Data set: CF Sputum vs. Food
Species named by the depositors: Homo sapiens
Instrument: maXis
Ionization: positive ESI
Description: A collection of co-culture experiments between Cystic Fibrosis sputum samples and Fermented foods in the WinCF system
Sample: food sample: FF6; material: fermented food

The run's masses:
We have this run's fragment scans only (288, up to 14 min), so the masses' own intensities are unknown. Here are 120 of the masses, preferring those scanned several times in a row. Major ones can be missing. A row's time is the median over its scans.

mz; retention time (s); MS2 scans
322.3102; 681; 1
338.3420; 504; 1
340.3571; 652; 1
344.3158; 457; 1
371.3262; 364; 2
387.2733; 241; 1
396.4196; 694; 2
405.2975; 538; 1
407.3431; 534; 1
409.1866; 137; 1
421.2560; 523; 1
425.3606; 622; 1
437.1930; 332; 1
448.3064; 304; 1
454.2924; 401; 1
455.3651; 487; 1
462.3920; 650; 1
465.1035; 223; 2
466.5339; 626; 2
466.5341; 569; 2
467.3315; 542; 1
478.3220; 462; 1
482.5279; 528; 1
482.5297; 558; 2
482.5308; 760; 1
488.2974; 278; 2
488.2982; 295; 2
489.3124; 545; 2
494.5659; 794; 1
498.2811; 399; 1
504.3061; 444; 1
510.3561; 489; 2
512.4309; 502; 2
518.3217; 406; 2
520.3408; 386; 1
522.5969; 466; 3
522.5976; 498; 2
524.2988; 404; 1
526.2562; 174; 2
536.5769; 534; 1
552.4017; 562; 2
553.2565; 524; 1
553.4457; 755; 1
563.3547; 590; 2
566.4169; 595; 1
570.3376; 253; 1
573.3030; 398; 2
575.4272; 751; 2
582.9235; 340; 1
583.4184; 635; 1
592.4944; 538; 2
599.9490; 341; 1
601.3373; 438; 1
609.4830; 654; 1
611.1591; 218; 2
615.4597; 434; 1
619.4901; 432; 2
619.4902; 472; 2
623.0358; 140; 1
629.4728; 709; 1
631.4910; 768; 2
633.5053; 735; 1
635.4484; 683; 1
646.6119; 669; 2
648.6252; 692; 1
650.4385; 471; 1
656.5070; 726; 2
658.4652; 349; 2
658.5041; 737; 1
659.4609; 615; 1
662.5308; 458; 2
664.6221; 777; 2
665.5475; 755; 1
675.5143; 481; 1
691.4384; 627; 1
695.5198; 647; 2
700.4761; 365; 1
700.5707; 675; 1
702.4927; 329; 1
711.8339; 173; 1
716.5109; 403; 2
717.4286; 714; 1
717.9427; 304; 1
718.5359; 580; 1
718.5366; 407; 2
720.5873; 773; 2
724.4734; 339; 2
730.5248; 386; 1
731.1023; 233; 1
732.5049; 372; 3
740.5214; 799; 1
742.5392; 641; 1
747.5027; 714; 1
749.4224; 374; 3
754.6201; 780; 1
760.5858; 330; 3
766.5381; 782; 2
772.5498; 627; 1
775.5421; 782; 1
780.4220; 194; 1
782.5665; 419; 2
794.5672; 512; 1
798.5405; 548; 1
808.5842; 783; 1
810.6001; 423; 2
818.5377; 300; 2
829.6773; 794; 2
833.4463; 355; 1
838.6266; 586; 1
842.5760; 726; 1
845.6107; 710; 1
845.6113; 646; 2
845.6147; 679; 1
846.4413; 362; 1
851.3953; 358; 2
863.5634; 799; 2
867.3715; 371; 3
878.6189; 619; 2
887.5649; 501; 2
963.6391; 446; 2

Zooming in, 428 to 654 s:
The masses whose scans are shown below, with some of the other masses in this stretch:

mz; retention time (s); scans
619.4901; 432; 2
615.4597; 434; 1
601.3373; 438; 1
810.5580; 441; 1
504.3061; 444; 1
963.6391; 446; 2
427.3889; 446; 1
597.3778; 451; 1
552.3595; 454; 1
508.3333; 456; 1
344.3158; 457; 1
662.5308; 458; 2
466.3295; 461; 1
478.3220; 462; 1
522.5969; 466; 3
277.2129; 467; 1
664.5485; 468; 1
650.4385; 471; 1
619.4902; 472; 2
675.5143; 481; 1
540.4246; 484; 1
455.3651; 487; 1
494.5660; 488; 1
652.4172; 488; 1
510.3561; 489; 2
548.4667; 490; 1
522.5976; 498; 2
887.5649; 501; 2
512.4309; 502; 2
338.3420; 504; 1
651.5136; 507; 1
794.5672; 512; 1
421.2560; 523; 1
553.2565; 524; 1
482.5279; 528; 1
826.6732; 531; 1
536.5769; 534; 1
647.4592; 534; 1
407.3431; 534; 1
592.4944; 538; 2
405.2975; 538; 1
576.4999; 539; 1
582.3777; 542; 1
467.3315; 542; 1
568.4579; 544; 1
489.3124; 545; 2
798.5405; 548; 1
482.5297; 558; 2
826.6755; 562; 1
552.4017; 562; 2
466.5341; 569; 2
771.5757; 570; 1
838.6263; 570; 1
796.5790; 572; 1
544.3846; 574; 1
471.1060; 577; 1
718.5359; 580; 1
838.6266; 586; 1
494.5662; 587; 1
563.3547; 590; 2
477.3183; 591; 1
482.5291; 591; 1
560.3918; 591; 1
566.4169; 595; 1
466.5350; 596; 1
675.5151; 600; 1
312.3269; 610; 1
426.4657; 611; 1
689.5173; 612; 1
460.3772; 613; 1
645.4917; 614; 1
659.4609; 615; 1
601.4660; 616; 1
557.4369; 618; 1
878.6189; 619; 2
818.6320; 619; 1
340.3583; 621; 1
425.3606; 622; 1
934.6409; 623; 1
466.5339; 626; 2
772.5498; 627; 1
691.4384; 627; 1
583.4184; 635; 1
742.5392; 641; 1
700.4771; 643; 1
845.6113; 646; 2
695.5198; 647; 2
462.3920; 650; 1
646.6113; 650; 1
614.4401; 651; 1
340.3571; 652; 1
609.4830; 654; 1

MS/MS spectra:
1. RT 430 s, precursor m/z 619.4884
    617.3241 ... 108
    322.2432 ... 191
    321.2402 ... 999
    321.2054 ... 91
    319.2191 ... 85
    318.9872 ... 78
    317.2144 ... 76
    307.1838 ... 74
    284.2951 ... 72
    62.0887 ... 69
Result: Best ion formula, uncertain: C36H68NaO6+. This scan alone may not settle the call. Confidence 0.77.
Peak assignments:
321.2402 = C18H34NaO3+

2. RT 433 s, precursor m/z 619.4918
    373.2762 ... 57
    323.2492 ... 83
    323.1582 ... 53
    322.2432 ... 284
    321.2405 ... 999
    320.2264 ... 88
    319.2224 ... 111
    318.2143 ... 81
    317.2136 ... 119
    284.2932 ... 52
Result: Ion formula C36H68NaO6+; adduct and structure open. This scan alone may not settle the call. Confidence 0.91.
Peak assignments:
321.2405 = C18H34NaO3+

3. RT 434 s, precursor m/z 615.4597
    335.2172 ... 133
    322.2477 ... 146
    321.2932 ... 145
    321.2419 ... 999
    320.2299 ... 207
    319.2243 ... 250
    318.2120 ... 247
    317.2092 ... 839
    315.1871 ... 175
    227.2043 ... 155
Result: Best ion formula, uncertain: C36H64NaO6+.
Peak assignments:
319.2243 = C18H32NaO3+
317.2092 = C18H30NaO3+

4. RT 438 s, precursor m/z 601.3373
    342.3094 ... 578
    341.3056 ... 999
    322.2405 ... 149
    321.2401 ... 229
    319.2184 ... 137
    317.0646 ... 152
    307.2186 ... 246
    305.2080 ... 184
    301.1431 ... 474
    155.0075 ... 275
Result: Tentatively the lipid LPI 18:0 (C27H53O12P, [M+H]+). This scan alone may not settle the call. Confidence 0.70.
Peak assignments:
341.3056 = C21H41O3+

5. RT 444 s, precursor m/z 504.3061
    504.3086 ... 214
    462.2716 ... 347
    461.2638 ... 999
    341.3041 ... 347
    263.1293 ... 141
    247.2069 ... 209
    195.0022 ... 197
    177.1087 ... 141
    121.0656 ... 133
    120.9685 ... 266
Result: Probably LPE 18:0, C23H48NO7P, as [M+Na]+. Confidence 0.81.
Peak assignments:
504.3086 = C23H48NNaO7P+ precursor
461.2638 = C21H43NaO7P+
341.3041 = C21H41O3+
263.1293 = C15H19O4+
247.2069 = C17H27O+
121.0656 = C8H9O+
120.9685 = C2H2O4P+

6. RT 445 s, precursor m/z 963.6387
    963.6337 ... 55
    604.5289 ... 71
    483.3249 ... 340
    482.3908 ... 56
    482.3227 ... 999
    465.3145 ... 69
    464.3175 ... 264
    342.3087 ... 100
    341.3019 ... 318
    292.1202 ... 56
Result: Elutes with scan 5, and together they fit one molecule, C23H48NO7P, as [M+Na]+ there and [2M+H]+ here. That would make the ion C46H97N2O14P2+.
Peak assignments:
963.6337 = C46H97N2O14P2+ precursor
464.3175 = C30H42NO3+

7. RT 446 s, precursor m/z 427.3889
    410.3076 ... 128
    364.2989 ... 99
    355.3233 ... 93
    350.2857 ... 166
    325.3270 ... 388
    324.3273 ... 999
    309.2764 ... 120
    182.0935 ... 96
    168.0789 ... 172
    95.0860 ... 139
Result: C25H51N2O3+; most likely C25H50N2O3 as [M+H]+. No structure assigned. This scan alone may not settle the call. Confidence 0.85.
Peak assignments:
324.3273 = C21H42NO+
168.0789 = C9H12O3+•
95.0860 = C7H11+
Ranked candidates for C25H50N2O3 [M+H]+:
carboxymethyl-dimethyl-[3-(octadecanoylamino)propyl]azanium, CCCCCCCCCCCCCCCCCC(=O)NCCC[N+](C)(C)CC(=O)[O-] 31%
CC(C)CCCCCCCCCCCCCCC(=O)NCCC[N+](C)(C)CC(=O)[O-] 4%
other 65%

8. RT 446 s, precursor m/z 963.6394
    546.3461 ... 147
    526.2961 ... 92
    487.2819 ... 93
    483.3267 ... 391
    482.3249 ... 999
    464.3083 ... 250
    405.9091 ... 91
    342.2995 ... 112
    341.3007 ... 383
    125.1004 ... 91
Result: Comes out with scan 5, and the two masses fit one molecule, C23H48NO7P, as [M+Na]+ there and [2M+H]+ here. That would make the ion C46H97N2O14P2+.
Peak assignments:
342.2995 = C20H40NO3+

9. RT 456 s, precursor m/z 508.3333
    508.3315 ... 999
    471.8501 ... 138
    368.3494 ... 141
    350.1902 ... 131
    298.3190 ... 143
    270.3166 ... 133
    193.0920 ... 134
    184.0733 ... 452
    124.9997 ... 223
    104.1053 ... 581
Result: Unassigned.

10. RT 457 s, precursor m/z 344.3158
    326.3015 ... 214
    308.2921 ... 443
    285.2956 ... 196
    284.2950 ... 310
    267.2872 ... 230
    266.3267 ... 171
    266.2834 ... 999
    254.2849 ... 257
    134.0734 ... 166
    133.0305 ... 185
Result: Tentatively the lipid Cer 20:0;O2 (C20H41NO3, [M+H]+). Much of the strong signal is not assigned to this ion.

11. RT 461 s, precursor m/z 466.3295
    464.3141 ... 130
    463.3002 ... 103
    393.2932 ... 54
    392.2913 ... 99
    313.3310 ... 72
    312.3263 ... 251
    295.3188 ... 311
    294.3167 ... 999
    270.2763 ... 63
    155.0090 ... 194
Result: Probably LPE O-18:1, C23H48NO6P, as [M+H]+. This scan alone may not settle the call. Confidence 0.70.
Peak assignments:
392.2913 = C20H43NO4P+
312.3263 = C20H42NO+
294.3167 = C20H40N+

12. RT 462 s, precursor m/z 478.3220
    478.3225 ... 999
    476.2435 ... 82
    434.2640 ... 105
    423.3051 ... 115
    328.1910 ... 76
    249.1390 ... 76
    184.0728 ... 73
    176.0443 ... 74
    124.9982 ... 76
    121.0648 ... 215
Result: Unassigned.

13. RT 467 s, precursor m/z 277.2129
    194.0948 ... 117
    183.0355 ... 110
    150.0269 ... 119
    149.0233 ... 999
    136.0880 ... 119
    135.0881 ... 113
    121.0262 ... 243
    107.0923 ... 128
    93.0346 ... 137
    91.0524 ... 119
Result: Unassigned.

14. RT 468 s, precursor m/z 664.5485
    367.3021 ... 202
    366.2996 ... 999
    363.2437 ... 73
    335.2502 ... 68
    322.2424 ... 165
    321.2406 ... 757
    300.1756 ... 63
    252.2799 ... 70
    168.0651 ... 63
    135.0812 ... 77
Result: By mass alone: 135.0812 C9H11O+.

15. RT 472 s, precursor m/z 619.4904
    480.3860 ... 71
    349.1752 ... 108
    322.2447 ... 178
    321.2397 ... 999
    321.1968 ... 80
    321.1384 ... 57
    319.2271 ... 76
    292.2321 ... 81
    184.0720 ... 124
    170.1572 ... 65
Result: Best ion formula, uncertain: C36H68NaO6+. This scan alone may not settle the call. Confidence 0.78.
Peak assignments:
321.2397 = C18H34NaO3+
319.2271 = C20H31O3+

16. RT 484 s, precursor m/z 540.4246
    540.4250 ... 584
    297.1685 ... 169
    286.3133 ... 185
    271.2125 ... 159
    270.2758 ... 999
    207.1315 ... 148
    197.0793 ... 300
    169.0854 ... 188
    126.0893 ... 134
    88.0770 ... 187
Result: Best ion formula, uncertain: C31H58NO6+. This scan alone may not settle the call. Much of the strong signal is not assigned to this ion.

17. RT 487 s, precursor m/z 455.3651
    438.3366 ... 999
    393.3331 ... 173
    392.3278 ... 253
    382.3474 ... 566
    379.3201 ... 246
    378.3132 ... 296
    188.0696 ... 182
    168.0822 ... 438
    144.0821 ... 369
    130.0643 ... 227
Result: Best ion formula, uncertain: C29H47N2O2+. This scan alone may not settle the call.

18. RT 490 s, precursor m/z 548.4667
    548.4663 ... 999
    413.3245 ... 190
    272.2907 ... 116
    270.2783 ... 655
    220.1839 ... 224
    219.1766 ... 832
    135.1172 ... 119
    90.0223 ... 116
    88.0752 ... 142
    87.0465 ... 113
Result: By mass alone: 135.1172 C10H15+, 88.0752 C4H10NO+.

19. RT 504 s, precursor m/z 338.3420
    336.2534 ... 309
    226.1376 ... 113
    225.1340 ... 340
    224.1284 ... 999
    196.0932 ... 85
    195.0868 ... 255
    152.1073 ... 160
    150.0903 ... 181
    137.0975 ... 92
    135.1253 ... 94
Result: No confident match or formula.

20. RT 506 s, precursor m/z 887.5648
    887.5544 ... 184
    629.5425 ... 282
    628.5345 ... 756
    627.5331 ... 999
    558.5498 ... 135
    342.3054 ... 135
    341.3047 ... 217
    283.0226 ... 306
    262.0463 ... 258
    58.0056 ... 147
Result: Probably PI 38:4, C47H83O13P, as [M+H]+. Confidence 0.74.
Peak assignments:
627.5331 = C41H71O4+
341.3047 = C21H41O3+
283.0226 = C8H12O9P+

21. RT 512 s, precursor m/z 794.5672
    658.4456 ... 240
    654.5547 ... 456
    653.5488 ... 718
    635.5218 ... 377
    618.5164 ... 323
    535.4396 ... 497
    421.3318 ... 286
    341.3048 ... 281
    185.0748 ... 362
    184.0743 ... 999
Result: Best ion formula, uncertain: C45H81NO8P+. Confidence 0.68. Likely class: Glycerophospholipids.
Peak assignments:
658.4456 = C35H65NO8P+
421.3318 = C26H45O4+
341.3048 = C21H41O3+

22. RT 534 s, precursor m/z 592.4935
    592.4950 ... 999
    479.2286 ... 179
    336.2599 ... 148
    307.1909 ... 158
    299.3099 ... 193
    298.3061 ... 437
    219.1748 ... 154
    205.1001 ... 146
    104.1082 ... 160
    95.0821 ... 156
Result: Best ion formula, uncertain: C36H66NO5+. This scan alone may not settle the call.

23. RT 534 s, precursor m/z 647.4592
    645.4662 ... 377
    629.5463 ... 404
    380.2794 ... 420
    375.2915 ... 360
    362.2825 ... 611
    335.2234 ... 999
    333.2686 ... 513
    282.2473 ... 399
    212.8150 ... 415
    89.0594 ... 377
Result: Best ion formula, uncertain: C42H64O3P+. The call may need more than this one scan.

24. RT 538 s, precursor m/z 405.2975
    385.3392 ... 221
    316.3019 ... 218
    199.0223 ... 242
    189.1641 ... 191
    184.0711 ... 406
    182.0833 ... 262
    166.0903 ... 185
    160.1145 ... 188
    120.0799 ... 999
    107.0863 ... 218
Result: By mass alone: 107.0863 C8H11+.

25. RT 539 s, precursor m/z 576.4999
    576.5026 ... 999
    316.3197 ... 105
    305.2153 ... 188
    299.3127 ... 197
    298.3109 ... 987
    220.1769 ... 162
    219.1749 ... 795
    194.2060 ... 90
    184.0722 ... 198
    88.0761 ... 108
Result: Best ion formula, uncertain: C36H66NO4+. This scan alone may not settle the call. Confidence 0.89.
Peak assignments:
576.5026 = C36H66NO4+ precursor
298.3109 = C19H40NO+
219.1749 = C15H23O+
88.0761 = C4H10NO+

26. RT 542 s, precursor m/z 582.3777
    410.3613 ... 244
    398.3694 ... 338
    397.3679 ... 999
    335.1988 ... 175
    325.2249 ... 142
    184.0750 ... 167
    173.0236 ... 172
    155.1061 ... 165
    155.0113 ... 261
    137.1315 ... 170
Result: Tentatively the lipid LPS 22:0 (C28H56NO9P, [M+H]+). Confidence 0.54.
Peak assignments:
397.3679 = C25H49O3+
335.1988 = C16H32O5P+
325.2249 = C18H31NO4+•
155.1061 = C9H15O2+
155.0113 = C3H8O5P+

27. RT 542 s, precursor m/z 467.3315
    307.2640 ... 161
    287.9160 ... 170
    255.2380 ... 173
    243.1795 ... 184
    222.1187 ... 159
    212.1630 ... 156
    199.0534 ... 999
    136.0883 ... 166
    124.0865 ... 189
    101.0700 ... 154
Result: By mass alone: 124.0865 C6H10N3+.

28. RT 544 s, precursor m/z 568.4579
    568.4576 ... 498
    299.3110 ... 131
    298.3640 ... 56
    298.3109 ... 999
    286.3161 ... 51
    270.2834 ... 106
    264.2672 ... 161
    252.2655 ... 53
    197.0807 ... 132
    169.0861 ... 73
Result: Best ion formula, uncertain: C33H62NO6+. Confidence 0.79.
Peak assignments:
568.4576 = C33H62NO6+ precursor
298.3109 = C19H40NO+
197.0807 = C10H13O4+
169.0861 = C9H13O3+

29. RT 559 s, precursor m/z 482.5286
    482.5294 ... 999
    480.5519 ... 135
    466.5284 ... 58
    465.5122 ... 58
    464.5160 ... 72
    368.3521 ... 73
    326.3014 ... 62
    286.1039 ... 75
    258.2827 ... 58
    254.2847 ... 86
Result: Best ion formula, uncertain: C32H68NO+. This scan alone may not settle the call.

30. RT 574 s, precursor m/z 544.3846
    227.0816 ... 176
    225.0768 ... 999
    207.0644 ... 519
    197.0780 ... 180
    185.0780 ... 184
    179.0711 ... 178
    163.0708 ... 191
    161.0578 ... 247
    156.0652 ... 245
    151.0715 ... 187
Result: Unassigned.

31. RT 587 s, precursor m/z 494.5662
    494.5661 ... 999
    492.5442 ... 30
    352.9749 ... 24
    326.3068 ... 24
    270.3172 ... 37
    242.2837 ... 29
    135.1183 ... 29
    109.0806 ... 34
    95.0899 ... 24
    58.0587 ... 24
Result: Best ion formula, uncertain: C34H72N+.

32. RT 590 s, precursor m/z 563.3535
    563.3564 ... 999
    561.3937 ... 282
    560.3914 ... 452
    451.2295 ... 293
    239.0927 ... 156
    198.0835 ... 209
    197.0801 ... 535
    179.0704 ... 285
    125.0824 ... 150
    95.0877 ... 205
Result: By mass alone: 125.0824 C5H9N4+.

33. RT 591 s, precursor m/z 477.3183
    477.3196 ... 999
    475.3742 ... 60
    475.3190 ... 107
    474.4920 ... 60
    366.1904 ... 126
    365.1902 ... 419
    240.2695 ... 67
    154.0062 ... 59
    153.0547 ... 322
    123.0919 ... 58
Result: By mass alone: 123.0919 C7H11N2+.

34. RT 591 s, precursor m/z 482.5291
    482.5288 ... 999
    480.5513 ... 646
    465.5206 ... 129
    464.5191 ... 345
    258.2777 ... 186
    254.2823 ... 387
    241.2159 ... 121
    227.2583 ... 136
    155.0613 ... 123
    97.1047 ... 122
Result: Best ion formula, uncertain: C32H68NO+. This scan alone may not settle the call.

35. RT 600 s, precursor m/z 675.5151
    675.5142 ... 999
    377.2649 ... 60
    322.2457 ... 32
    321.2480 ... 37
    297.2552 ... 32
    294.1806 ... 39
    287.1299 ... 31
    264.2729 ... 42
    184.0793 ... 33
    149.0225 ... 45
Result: Best ion formula, uncertain: C39H72NaO7+. Another ion of the same compound would help confirm this.

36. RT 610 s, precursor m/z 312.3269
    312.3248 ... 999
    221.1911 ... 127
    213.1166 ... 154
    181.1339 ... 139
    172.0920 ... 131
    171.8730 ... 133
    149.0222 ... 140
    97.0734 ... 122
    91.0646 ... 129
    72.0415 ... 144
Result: Best ion formula, uncertain: C20H42NO+. This scan alone may not settle the call. Much of the strong signal is not assigned to this ion.

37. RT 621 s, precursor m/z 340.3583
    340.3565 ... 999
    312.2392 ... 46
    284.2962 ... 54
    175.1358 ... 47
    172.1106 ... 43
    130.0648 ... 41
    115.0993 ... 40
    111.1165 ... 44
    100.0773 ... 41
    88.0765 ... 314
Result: Best ion formula, uncertain: C22H46NO+. This scan alone may not settle the call.

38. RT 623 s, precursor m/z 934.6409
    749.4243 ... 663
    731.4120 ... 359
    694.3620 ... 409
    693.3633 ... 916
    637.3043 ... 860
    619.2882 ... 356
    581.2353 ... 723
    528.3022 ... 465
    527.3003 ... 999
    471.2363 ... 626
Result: Best ion formula, uncertain: C56H88NO10+. Confidence 0.48.
Peak assignments:
749.4243 = C44H61O10+
694.3620 = C39H52NO10+
693.3633 = C40H53O10+
637.3043 = C36H45O10+
527.3003 = C31H43O7+
471.2363 = C27H35O7+

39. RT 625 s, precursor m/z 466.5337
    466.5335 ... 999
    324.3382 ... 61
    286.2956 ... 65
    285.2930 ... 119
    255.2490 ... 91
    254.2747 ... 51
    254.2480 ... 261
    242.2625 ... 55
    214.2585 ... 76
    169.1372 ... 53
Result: No confident match or formula.

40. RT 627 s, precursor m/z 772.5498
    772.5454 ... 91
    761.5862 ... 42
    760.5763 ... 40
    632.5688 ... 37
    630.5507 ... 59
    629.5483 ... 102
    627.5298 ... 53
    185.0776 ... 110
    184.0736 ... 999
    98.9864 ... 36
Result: Probably PC 34:3;O, C42H78NO9P, as [M+H]+. Confidence 0.74.
Peak assignments:
772.5454 = C42H79NO9P+ precursor
629.5483 = C41H73O4+

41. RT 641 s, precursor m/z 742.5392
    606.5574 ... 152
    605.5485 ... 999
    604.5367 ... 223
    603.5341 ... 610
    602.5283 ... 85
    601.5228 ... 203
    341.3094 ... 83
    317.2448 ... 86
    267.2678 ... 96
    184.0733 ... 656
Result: Ion formula C41H77NO8P+; adduct and structure open. This scan alone may not settle the call. Confidence 0.95.
Peak assignments:
605.5485 = C39H73O4+
603.5341 = C39H71O4+
601.5228 = C39H69O4+
267.2678 = C18H35O+

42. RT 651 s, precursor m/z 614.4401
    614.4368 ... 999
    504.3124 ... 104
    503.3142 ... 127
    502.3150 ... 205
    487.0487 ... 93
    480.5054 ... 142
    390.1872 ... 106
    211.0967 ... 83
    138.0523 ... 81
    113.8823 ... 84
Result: Unassigned.

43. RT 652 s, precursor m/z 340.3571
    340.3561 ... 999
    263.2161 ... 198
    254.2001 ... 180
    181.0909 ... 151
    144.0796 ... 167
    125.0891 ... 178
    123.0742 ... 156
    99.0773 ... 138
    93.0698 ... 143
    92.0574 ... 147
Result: Best ion formula, uncertain: C22H46NO+. This scan alone may not settle the call. Much of the strong signal is not assigned to this ion.

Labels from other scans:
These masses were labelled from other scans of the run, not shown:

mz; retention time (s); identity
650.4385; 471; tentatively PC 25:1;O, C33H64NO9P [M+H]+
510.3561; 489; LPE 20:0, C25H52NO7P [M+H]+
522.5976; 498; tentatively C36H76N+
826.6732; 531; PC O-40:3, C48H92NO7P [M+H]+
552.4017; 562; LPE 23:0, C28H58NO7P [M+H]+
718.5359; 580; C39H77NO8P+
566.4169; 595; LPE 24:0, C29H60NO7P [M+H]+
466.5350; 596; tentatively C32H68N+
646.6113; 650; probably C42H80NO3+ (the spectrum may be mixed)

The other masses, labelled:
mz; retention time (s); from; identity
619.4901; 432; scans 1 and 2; tentatively C36H68NaO6+
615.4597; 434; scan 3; tentatively C36H64NaO6+
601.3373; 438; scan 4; tentatively LPI 18:0, C27H53O12P [M+H]+
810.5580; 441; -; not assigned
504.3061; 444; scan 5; likely LPE 18:0, C23H48NO7P [M+Na]+
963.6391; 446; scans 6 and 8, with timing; probably [2M+H]+ of the molecule that gives 504.3061 (likely LPE 18:0)
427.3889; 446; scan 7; probably C25H50N2O3 [M+H]+
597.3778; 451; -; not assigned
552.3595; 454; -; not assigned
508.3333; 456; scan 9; not assigned
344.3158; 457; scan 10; tentatively Cer 20:0;O2, C20H41NO3 [M+H]+ (the spectrum may be mixed)
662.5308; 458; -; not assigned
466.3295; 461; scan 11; likely LPE O-18:1, C23H48NO6P [M+H]+
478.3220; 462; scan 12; not assigned
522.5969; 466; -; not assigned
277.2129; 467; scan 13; not assigned
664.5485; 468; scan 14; not assigned
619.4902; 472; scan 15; tentatively C36H68NaO6+
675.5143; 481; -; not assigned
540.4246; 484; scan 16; tentatively C31H58NO6+ (the spectrum may be mixed)
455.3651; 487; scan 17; tentatively C29H47N2O2+
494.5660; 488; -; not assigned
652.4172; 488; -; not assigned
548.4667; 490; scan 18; not assigned
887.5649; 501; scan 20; likely PI 38:4, C47H83O13P [M+H]+
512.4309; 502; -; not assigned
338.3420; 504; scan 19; not assigned
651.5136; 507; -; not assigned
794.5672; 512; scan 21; tentatively C45H81NO8P+
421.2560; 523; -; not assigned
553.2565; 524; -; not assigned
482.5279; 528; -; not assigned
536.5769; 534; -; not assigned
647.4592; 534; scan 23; tentatively C42H64O3P+
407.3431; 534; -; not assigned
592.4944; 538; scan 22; tentatively C36H66NO5+
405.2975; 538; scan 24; not assigned
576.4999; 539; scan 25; tentatively C36H66NO4+
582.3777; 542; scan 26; tentatively LPS 22:0, C28H56NO9P [M+H]+
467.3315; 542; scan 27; not assigned
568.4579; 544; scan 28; tentatively C33H62NO6+
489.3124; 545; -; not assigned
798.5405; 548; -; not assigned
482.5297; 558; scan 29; tentatively C32H68NO+
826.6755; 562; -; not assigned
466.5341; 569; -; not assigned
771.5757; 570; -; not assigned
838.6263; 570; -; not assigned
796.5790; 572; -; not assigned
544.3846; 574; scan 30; not assigned
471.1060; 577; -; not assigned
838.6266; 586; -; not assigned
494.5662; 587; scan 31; tentatively C34H72N+
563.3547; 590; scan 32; not assigned
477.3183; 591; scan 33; not assigned
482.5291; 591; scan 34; tentatively C32H68NO+
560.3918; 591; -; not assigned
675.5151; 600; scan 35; tentatively C39H72NaO7+
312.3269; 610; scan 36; tentatively C20H42NO+ (the spectrum may be mixed)
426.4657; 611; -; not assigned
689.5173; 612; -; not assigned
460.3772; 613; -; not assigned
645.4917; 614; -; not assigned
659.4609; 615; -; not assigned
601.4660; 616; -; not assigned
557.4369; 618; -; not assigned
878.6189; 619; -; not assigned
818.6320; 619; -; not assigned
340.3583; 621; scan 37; tentatively C22H46NO+
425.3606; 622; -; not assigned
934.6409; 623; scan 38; tentatively C56H88NO10+
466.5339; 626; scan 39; not assigned
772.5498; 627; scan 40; likely PC 34:3;O, C42H78NO9P [M+H]+
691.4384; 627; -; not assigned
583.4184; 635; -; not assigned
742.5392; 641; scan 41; probably C41H77NO8P+
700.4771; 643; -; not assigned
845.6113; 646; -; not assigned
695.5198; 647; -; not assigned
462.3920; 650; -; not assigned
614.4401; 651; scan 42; not assigned
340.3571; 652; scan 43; tentatively C22H46NO+ (the spectrum may be mixed)
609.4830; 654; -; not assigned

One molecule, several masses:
- At 444 s, 2 masses probably come from one molecule, likely LPE 18:0 (C23H48NO7P): 504.3061 [M+Na]+ and 963.6391 [2M+H]+.